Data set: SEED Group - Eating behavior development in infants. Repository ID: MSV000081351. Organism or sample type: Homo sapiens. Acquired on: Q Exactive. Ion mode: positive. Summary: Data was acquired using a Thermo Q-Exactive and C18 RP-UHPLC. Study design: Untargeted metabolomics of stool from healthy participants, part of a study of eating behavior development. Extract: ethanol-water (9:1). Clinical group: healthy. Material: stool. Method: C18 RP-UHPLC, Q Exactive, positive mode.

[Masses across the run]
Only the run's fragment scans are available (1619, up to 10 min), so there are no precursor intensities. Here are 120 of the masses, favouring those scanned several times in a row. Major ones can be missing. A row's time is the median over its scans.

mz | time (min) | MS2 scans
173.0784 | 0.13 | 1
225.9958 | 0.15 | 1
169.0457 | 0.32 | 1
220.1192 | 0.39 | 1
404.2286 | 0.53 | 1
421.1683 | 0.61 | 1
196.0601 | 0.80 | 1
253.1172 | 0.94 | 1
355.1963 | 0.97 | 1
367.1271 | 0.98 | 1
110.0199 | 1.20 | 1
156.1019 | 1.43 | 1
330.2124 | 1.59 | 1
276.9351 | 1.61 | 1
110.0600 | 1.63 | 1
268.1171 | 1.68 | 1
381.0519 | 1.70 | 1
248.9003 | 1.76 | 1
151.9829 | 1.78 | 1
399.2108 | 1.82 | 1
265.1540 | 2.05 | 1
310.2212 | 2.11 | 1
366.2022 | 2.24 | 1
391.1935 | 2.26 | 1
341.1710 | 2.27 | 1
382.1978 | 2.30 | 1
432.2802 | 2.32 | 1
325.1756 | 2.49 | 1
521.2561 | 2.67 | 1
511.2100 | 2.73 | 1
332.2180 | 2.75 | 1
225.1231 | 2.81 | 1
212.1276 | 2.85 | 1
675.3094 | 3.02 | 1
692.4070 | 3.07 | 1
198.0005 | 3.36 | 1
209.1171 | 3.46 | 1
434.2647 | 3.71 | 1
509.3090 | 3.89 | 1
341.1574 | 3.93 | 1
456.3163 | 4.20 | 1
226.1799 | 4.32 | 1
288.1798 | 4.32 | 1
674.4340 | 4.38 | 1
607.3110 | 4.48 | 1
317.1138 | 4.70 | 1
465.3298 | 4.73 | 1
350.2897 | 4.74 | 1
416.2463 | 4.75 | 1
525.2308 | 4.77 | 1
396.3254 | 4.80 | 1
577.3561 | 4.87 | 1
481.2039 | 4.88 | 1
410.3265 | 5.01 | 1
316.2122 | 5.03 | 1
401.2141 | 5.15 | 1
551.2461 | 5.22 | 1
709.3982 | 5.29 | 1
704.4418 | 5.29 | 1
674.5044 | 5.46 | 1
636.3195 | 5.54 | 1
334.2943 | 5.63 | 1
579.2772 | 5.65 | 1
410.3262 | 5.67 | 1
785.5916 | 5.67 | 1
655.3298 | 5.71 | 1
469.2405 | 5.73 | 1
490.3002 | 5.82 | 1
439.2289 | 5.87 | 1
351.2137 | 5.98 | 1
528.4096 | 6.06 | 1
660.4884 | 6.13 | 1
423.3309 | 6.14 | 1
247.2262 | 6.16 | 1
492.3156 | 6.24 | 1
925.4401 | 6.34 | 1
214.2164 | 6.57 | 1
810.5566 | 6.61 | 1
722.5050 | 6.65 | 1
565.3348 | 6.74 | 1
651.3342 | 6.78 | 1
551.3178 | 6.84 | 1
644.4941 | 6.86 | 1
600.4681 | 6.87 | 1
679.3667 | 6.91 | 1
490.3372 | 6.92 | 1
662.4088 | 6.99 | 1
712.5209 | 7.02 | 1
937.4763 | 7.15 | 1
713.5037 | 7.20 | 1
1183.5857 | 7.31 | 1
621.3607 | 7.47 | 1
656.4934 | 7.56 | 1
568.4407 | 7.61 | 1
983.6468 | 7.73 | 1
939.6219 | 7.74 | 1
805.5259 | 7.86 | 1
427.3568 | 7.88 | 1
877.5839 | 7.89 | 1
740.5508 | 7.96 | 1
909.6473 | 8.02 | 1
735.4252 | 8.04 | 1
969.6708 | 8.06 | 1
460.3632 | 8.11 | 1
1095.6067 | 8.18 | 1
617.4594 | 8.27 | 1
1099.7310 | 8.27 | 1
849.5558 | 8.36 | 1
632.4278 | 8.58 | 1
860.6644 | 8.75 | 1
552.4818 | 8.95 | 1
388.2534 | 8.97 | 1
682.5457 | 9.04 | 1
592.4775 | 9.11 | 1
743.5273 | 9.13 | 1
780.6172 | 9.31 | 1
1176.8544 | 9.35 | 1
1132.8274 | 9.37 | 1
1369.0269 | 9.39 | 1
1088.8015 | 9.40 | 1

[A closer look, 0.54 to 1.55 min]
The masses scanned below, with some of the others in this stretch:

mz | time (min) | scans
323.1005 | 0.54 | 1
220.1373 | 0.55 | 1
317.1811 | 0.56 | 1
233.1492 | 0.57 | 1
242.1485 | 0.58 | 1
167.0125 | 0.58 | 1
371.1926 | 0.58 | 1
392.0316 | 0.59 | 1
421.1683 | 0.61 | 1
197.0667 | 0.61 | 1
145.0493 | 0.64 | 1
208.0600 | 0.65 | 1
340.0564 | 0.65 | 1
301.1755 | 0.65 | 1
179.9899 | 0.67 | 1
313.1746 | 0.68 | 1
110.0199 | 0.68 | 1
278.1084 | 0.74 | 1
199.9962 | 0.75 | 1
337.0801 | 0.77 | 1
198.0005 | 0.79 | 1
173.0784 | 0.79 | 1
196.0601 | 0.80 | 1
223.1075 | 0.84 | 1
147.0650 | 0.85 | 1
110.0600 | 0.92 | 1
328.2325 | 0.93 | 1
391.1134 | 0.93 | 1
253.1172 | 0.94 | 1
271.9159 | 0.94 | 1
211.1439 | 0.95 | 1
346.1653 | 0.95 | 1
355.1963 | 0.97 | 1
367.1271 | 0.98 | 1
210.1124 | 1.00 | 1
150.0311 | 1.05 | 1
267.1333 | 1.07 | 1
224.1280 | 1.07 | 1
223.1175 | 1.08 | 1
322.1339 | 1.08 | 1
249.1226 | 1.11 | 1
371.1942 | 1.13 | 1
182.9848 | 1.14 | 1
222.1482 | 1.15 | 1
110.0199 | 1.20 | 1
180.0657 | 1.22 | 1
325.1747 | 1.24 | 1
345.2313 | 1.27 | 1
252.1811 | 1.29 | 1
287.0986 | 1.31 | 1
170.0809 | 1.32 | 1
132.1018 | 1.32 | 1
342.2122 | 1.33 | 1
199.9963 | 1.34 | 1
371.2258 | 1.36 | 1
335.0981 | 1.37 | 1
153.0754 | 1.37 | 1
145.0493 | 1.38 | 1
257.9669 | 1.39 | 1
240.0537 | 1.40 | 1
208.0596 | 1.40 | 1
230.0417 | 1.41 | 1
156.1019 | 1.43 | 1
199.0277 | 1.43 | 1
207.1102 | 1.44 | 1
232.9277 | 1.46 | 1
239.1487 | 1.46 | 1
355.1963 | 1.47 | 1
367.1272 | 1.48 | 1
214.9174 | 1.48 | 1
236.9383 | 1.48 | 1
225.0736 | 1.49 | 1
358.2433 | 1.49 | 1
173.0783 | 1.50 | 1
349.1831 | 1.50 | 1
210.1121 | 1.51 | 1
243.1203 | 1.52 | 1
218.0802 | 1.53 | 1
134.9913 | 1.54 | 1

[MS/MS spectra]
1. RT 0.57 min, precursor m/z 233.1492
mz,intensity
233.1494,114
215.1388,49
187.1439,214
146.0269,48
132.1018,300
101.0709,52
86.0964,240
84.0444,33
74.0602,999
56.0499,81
Likely formula C10H20N2O4 ([M+H]+, ion C10H21N2O4+). Estimated probability 0.98.
Annotated peaks: 56.0499 C3H6N+; 74.0602 C3H8NO+; 86.0964 C5H12N+; 101.0709 C4H9N2O+; 132.1018 C6H14NO2+; 187.1439 C9H19N2O2+ (CH2O2 lost); 215.1388 C10H19N2O3+ (H2O lost); 233.1494 precursor

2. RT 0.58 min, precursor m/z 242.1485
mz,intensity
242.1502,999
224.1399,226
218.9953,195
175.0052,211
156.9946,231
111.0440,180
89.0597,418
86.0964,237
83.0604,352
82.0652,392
Low-mass fragments fit 89.0597 C4H9O2+, 86.0964 C5H12N+, 83.0604 C4H7N2+, 82.0652 C5H8N+. Candidate ion formulas, none certain: C11H20N3O3+, score 0.47.

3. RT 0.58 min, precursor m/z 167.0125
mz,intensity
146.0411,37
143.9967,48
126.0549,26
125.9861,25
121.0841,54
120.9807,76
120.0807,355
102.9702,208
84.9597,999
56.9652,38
Reads as calcium adduct ion (CaC5H7N2O2+). Estimated probability 0.86.

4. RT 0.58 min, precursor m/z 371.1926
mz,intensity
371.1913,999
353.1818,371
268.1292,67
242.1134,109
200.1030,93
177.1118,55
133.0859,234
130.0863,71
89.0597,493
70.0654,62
Likely formula C16H26N4O6 ([M+H]+, ion C16H27N4O6+). Estimated probability 0.86. Likely class: Polypeptides. A better scan would help confirm this.
Annotated peaks: 70.0654 C4H8N+; 89.0597 C4H9O2+; 130.0863 C6H12NO2+; 177.1118 C8H17O4+; 200.1030 C8H14N3O3+; 242.1134 C10H16N3O4+; 268.1292 C12H18N3O4+; 353.1818 C16H25N4O5+ (H2O lost); 371.1913 precursor

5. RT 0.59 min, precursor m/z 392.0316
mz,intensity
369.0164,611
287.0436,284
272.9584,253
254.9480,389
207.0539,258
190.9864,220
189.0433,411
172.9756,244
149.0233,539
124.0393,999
Low-mass fragments fit 124.0393 C6H6NO2+.

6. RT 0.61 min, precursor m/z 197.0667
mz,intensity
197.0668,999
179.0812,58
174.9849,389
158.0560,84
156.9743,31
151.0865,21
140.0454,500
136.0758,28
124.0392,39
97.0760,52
Likely formula C7H8N4O3 ([M+H]+, ion C7H9N4O3+). Estimated probability 0.91.
Annotated peaks: 97.0760 C5H9N2+ (C2N2O3 lost); 124.0392 C6H6NO2+ (CH3N3O lost); 140.0454 C5H6N3O2+ (C2H3NO lost); 158.0560 C5H8N3O3+ (C2HN lost); 197.0668 precursor
Possible structures for C7H8N4O3 [M+H]+ (probability): 1,7-dimethyluric acid, Cn1c(=O)[nH]c2[nH]c(=O)n(C)c2c1=O 0.28; 1,9-dimethyluric acid, Cn1c(=O)[nH]c2c([nH]c(=O)n2C)c1=O 0.08; 8-(hydroxymethyl)-1-methyl-3,7-dihydropurine-2,6-dione, Cn1c(=O)[nH]c2nc(CO)[nH]c2c1=O 0.05; something else 0.59

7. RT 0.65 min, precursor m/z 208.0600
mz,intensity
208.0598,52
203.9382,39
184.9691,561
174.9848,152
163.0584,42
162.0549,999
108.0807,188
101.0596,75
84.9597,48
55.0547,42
Likely formula C10H9NO4 ([M+H]+, ion C10H10NO4+). Estimated probability 0.93.
Annotated peaks: 55.0547 C4H7+; 108.0807 C7H10N+ (C3O4 lost); 162.0549 C9H8NO2+ (CH2O2 lost); 208.0598 precursor
Possible structures for C10H9NO4 [M+H]+ (probability): 2-(6-hydroxy-2-oxo-1,3-dihydroindol-3-yl)acetic acid, O=C(O)CC1C(=O)Nc2cc(O)ccc21 0.15; 2-(5-hydroxy-2-oxo-1,3-dihydroindol-3-yl)acetic acid, O=C(O)CC1C(=O)Nc2ccc(O)cc21 (in silico) 0.07; 2-(7-hydroxy-2-oxo-1,3-dihydroindol-3-yl)acetic acid, O=C(O)CC1C(=O)Nc2c(O)cccc21 0.04; something else 0.74

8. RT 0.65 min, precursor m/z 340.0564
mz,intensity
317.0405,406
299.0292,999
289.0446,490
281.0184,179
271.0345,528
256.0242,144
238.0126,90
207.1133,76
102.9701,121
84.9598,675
No confident match or formula.

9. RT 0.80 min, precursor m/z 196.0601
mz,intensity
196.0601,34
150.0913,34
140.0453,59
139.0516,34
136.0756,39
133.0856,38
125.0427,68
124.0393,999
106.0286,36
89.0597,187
Likely formula C9H9NO4 ([M+H]+, ion C9H10NO4+). Estimated probability 0.91. Likely class: Benzene and substituted derivatives. A better scan would help confirm this.
Annotated peaks: 124.0393 C6H6NO2+ (C3H4O2 lost); 196.0601 precursor
Possible structures for C9H9NO4 [M+H]+ (probability): 3-Acetamido-4-hydroxybenzoic acid, CC(=O)Nc1cc(C(=O)O)ccc1O 0.12; something else 0.88

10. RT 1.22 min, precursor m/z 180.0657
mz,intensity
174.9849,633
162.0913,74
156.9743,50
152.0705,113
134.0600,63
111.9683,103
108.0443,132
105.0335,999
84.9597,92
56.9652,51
Likely formula C9H9NO3 ([M+H]+, ion C9H10NO3+). Estimated probability 0.97.
Annotated peaks: 105.0335 C7H5O+ (C2H5NO2 lost); 108.0443 C6H6NO+ (C3H4O2 lost); 134.0600 C8H8NO+ (CH2O2 lost); 152.0705 C8H10NO2+ (CO lost)
Possible structures for C9H9NO3 [M+H]+ (probability): Hippuric acid, O=C(O)CNC(=O)c1ccccc1 0.40; something else 0.60

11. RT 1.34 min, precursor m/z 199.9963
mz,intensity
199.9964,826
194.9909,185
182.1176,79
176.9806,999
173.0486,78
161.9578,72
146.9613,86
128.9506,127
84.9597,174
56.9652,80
Reads as inorganic or metal-containing ion. Estimated probability 0.80.

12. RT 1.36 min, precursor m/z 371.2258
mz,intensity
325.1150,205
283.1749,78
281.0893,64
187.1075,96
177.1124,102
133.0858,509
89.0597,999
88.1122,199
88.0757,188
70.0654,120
Low-mass fragments fit 89.0597 C4H9O2+, 88.1122 C5H14N+, 88.0757 C4H10NO+, 70.0654 C4H8N+.

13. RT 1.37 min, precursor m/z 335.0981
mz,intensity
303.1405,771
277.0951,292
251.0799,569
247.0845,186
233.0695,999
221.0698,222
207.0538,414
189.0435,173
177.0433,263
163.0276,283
Reads as metal adduct ion. Estimated probability 0.61.

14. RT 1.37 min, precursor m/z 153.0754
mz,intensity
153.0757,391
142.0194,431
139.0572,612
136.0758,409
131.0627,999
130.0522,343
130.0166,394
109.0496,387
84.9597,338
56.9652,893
No annotation.

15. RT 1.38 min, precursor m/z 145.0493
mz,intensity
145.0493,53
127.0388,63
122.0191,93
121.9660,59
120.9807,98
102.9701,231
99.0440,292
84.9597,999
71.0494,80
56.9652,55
Best ion formula, uncertain: C6H9O4+. Much of the strong signal is not assigned to this ion.

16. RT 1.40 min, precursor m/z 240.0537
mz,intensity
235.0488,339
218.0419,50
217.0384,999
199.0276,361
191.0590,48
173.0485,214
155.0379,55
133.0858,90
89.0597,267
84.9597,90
Reads as metal adduct ion. Estimated probability 0.58.

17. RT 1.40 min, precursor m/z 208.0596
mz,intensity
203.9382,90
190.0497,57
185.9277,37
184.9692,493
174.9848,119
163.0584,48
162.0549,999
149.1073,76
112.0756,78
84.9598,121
Likely formula C10H9NO4 ([M+H]+, ion C10H10NO4+). Estimated probability 0.93.
Annotated peaks: 162.0549 C9H8NO2+ (CH2O2 lost); 190.0497 C10H8NO3+ (H2O lost)
Possible structures for C10H9NO4 [M+H]+ (probability): 2-(6-hydroxy-2-oxo-1,3-dihydroindol-3-yl)acetic acid, O=C(O)CC1C(=O)Nc2cc(O)ccc21 0.15; 2-(5-hydroxy-2-oxo-1,3-dihydroindol-3-yl)acetic acid, O=C(O)CC1C(=O)Nc2ccc(O)cc21 (in silico) 0.07; 2-(7-hydroxy-2-oxo-1,3-dihydroindol-3-yl)acetic acid, O=C(O)CC1C(=O)Nc2c(O)cccc21 0.04; something else 0.74

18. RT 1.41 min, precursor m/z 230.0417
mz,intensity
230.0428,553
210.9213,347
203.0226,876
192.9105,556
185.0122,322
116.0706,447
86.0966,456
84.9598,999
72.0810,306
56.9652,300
Elutes with scan 17, and together they fit one molecule, C10H9NO4, as [M+H]+ there and [M+Na]+ here. That would make the ion C10H9NNaO4+.

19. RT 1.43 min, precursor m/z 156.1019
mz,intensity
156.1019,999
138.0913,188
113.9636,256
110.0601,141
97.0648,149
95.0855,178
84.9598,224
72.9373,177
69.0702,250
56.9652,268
Best ion formula, uncertain: C8H14NO2+. Estimated probability 0.90.
Annotated peaks: 69.0702 C5H9+ (C3H5NO2 lost); 95.0855 C7H11+ (CH3NO2 lost); 97.0648 C6H9O+ (C2H5NO lost); 110.0601 C6H8NO+ (C2H6O lost); 138.0913 C8H12NO+ (H2O lost); 156.1019 precursor

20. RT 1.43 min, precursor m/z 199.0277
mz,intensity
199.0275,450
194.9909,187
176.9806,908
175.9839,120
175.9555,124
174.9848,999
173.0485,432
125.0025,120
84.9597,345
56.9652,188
Unassigned.

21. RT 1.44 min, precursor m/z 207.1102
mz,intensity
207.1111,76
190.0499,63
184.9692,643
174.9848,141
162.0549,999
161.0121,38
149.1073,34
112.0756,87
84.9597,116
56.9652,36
Best ion formula, uncertain: C9H16N2NaO2+. Another ion of the same compound would help confirm this. Much of the strong signal is not assigned to this ion.

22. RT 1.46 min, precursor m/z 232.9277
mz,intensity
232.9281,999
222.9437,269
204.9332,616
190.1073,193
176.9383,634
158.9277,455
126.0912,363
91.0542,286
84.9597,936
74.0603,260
Reads as inorganic or metal-containing ion. Estimated probability 0.80.

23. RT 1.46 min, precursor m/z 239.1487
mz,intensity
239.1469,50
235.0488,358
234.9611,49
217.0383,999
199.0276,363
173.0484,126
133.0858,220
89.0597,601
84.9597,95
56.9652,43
Composition C10H23O6+; not identified further. Much of the strong signal is not assigned to this ion.

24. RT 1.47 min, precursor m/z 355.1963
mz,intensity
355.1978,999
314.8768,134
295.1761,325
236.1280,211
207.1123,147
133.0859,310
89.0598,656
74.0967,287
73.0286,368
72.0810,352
Mass differences fit C2H4O2 to 295.1761. Candidate ion formulas, none certain: C16H27N4O5+, score 0.64. The first would be C16H26N4O5 as [M+H]+. Assuming C16H27N4O5+: peaks explained: 295.1761 C14H23N4O3+, 236.1280 C13H18NO3+, 207.1123 C11H15N2O2+, 89.0598 C4H9O2+, 74.0967 C4H12N+, 73.0286 C3H5O2+, 72.0810 C4H10N+.

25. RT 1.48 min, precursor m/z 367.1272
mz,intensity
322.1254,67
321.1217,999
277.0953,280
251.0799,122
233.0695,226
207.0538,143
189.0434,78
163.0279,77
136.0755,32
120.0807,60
Mass differences fit CH2O2 to 321.1217. Low-mass fragments fit 120.0807 C8H10N+. Candidate ion formulas, none certain: C12H23N4O7S+, score 0.25.

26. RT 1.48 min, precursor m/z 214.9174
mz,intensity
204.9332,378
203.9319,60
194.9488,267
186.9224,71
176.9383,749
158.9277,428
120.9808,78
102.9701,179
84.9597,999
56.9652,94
Reads as inorganic or metal-containing ion. Estimated probability 0.80.

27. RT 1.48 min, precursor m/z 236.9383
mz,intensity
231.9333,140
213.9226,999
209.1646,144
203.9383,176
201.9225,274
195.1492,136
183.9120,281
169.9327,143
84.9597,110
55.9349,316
Reads as inorganic or metal-containing ion. Estimated probability 0.80.

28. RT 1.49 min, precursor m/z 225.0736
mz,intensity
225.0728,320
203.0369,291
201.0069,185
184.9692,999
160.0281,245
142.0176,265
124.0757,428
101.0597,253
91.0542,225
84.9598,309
Low-mass fragments fit 101.0597 C5H9O2+.

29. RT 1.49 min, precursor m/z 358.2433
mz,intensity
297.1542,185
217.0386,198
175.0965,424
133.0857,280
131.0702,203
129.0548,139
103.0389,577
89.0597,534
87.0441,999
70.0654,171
Low-mass fragments fit 129.0548 C6H9O3+, 103.0389 C4H7O3+, 89.0597 C4H9O2+, 87.0441 C4H7O2+, 70.0654 C4H8N+.

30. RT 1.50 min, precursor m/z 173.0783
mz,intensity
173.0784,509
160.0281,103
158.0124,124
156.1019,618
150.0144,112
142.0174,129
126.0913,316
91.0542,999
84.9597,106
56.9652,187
Best ion formula, uncertain: C6H14NaO4+. Another ion of the same compound would help confirm this. Much of the strong signal is not assigned to this ion.

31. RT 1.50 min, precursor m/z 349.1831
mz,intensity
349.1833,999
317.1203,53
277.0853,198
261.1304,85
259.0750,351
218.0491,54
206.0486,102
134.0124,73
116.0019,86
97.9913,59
Reads as calcium adduct ion (CaC14H33N2O3S+). Estimated probability 0.54.

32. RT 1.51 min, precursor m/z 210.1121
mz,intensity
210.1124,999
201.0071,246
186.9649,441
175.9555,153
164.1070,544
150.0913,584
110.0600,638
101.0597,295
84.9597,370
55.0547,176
Likely formula C11H15NO3 ([M+H]+, ion C11H16NO3+). A better scan would help confirm this. Estimated probability 0.84.
Annotated peaks: 55.0547 C4H7+; 101.0597 C5H9O2+; 110.0600 C6H8NO+; 150.0913 C9H12NO+ (C2H4O2 lost); 164.1070 C10H14NO+ (CH2O2 lost); 210.1124 precursor
Possible structures for C11H15NO3 [M+H]+ (probability): p-Lactophenetide, CCOc1ccc(NC(=O)C(C)O)cc1 0.30; Tetrahydroindol 1, CC1c2c(c(C=O)cn2C)C(O)CC1O 0.06; something else 0.64

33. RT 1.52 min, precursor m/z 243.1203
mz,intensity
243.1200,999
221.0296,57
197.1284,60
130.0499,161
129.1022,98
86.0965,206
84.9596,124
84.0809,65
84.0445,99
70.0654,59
Low-mass fragments fit 86.0965 C5H12N+, 84.0809 C5H10N+, 84.0445 C4H6NO+, 70.0654 C4H8N+.

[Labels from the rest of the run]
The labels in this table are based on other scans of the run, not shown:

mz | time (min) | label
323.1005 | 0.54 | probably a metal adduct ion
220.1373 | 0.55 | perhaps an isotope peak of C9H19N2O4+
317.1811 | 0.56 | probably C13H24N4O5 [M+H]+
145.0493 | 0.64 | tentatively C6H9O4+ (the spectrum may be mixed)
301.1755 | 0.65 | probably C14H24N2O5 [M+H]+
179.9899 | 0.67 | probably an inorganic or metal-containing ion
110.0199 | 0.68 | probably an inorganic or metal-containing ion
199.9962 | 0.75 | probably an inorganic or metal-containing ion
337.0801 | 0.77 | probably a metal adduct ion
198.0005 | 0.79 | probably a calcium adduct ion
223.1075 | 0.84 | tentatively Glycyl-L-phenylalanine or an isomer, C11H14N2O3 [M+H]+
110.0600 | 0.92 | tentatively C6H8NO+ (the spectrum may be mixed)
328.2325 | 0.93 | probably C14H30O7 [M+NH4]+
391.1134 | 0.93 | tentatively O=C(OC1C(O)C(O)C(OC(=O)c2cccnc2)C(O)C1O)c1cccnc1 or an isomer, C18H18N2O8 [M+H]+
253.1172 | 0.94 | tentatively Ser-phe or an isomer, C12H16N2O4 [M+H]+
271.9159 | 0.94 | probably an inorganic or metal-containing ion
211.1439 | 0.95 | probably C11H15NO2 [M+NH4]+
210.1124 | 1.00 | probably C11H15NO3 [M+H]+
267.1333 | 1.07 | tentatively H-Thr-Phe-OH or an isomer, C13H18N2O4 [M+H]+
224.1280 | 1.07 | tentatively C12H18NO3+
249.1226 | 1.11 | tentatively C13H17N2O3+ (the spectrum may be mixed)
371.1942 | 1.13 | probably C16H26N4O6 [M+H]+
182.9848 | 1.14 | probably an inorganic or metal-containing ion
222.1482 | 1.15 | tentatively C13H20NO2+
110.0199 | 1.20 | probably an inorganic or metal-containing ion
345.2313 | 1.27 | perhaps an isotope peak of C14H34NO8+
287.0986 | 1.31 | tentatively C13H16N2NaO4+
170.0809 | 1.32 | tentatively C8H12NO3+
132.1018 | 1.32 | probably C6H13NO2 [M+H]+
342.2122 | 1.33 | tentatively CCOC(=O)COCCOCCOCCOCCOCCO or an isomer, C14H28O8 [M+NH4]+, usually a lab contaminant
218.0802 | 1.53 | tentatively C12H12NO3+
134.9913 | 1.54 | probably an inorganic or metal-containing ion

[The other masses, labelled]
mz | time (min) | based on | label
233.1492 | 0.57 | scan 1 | probably C10H20N2O4 [M+H]+
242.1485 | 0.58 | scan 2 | unknown
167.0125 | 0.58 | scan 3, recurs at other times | probably a calcium adduct ion (perhaps background, or a peak's tail)
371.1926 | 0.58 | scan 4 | probably C16H26N4O6 [M+H]+
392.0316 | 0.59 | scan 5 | unknown
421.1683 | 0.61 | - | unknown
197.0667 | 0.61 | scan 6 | probably C7H8N4O3 [M+H]+
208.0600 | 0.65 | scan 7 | probably C10H9NO4 [M+H]+
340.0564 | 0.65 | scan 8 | unknown
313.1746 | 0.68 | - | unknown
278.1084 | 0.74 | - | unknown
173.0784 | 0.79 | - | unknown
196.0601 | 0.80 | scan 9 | probably C9H9NO4 [M+H]+
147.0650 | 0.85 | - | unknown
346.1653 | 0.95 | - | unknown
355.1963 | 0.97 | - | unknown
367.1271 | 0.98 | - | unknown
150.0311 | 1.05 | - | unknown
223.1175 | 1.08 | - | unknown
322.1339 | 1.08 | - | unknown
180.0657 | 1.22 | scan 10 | probably C9H9NO3 [M+H]+
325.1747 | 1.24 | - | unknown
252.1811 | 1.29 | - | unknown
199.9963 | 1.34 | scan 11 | probably an inorganic or metal-containing ion
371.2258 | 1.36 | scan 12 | unknown
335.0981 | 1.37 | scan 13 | probably a metal adduct ion
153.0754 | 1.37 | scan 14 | unknown
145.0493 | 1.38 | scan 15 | tentatively C6H9O4+ (the spectrum may be mixed)
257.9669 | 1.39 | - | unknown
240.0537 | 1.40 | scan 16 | probably a metal adduct ion
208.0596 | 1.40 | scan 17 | probably C10H9NO4 [M+H]+
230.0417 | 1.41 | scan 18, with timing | probably [M+Na]+ of the molecule that gives 208.0596 (C10H9NO4)
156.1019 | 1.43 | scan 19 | tentatively C8H14NO2+
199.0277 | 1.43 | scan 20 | unknown
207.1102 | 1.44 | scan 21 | tentatively C9H16N2NaO2+ (the spectrum may be mixed)
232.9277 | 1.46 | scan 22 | probably an inorganic or metal-containing ion
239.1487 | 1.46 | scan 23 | probably C10H23O6+ (the spectrum may be mixed)
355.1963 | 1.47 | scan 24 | unknown
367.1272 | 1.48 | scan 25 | unknown
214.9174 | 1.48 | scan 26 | probably an inorganic or metal-containing ion
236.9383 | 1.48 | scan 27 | probably an inorganic or metal-containing ion
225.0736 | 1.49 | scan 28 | unknown
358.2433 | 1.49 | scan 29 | unknown
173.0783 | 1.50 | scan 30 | tentatively C6H14NaO4+ (the spectrum may be mixed)
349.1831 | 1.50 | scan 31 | probably a calcium adduct ion
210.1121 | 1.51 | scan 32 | probably C11H15NO3 [M+H]+
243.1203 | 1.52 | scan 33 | unknown

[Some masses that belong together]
- At 1.40 min, 2 masses probably come from one molecule, C10H9NO4: 208.0596 [M+H]+ and 230.0417 [M+Na]+.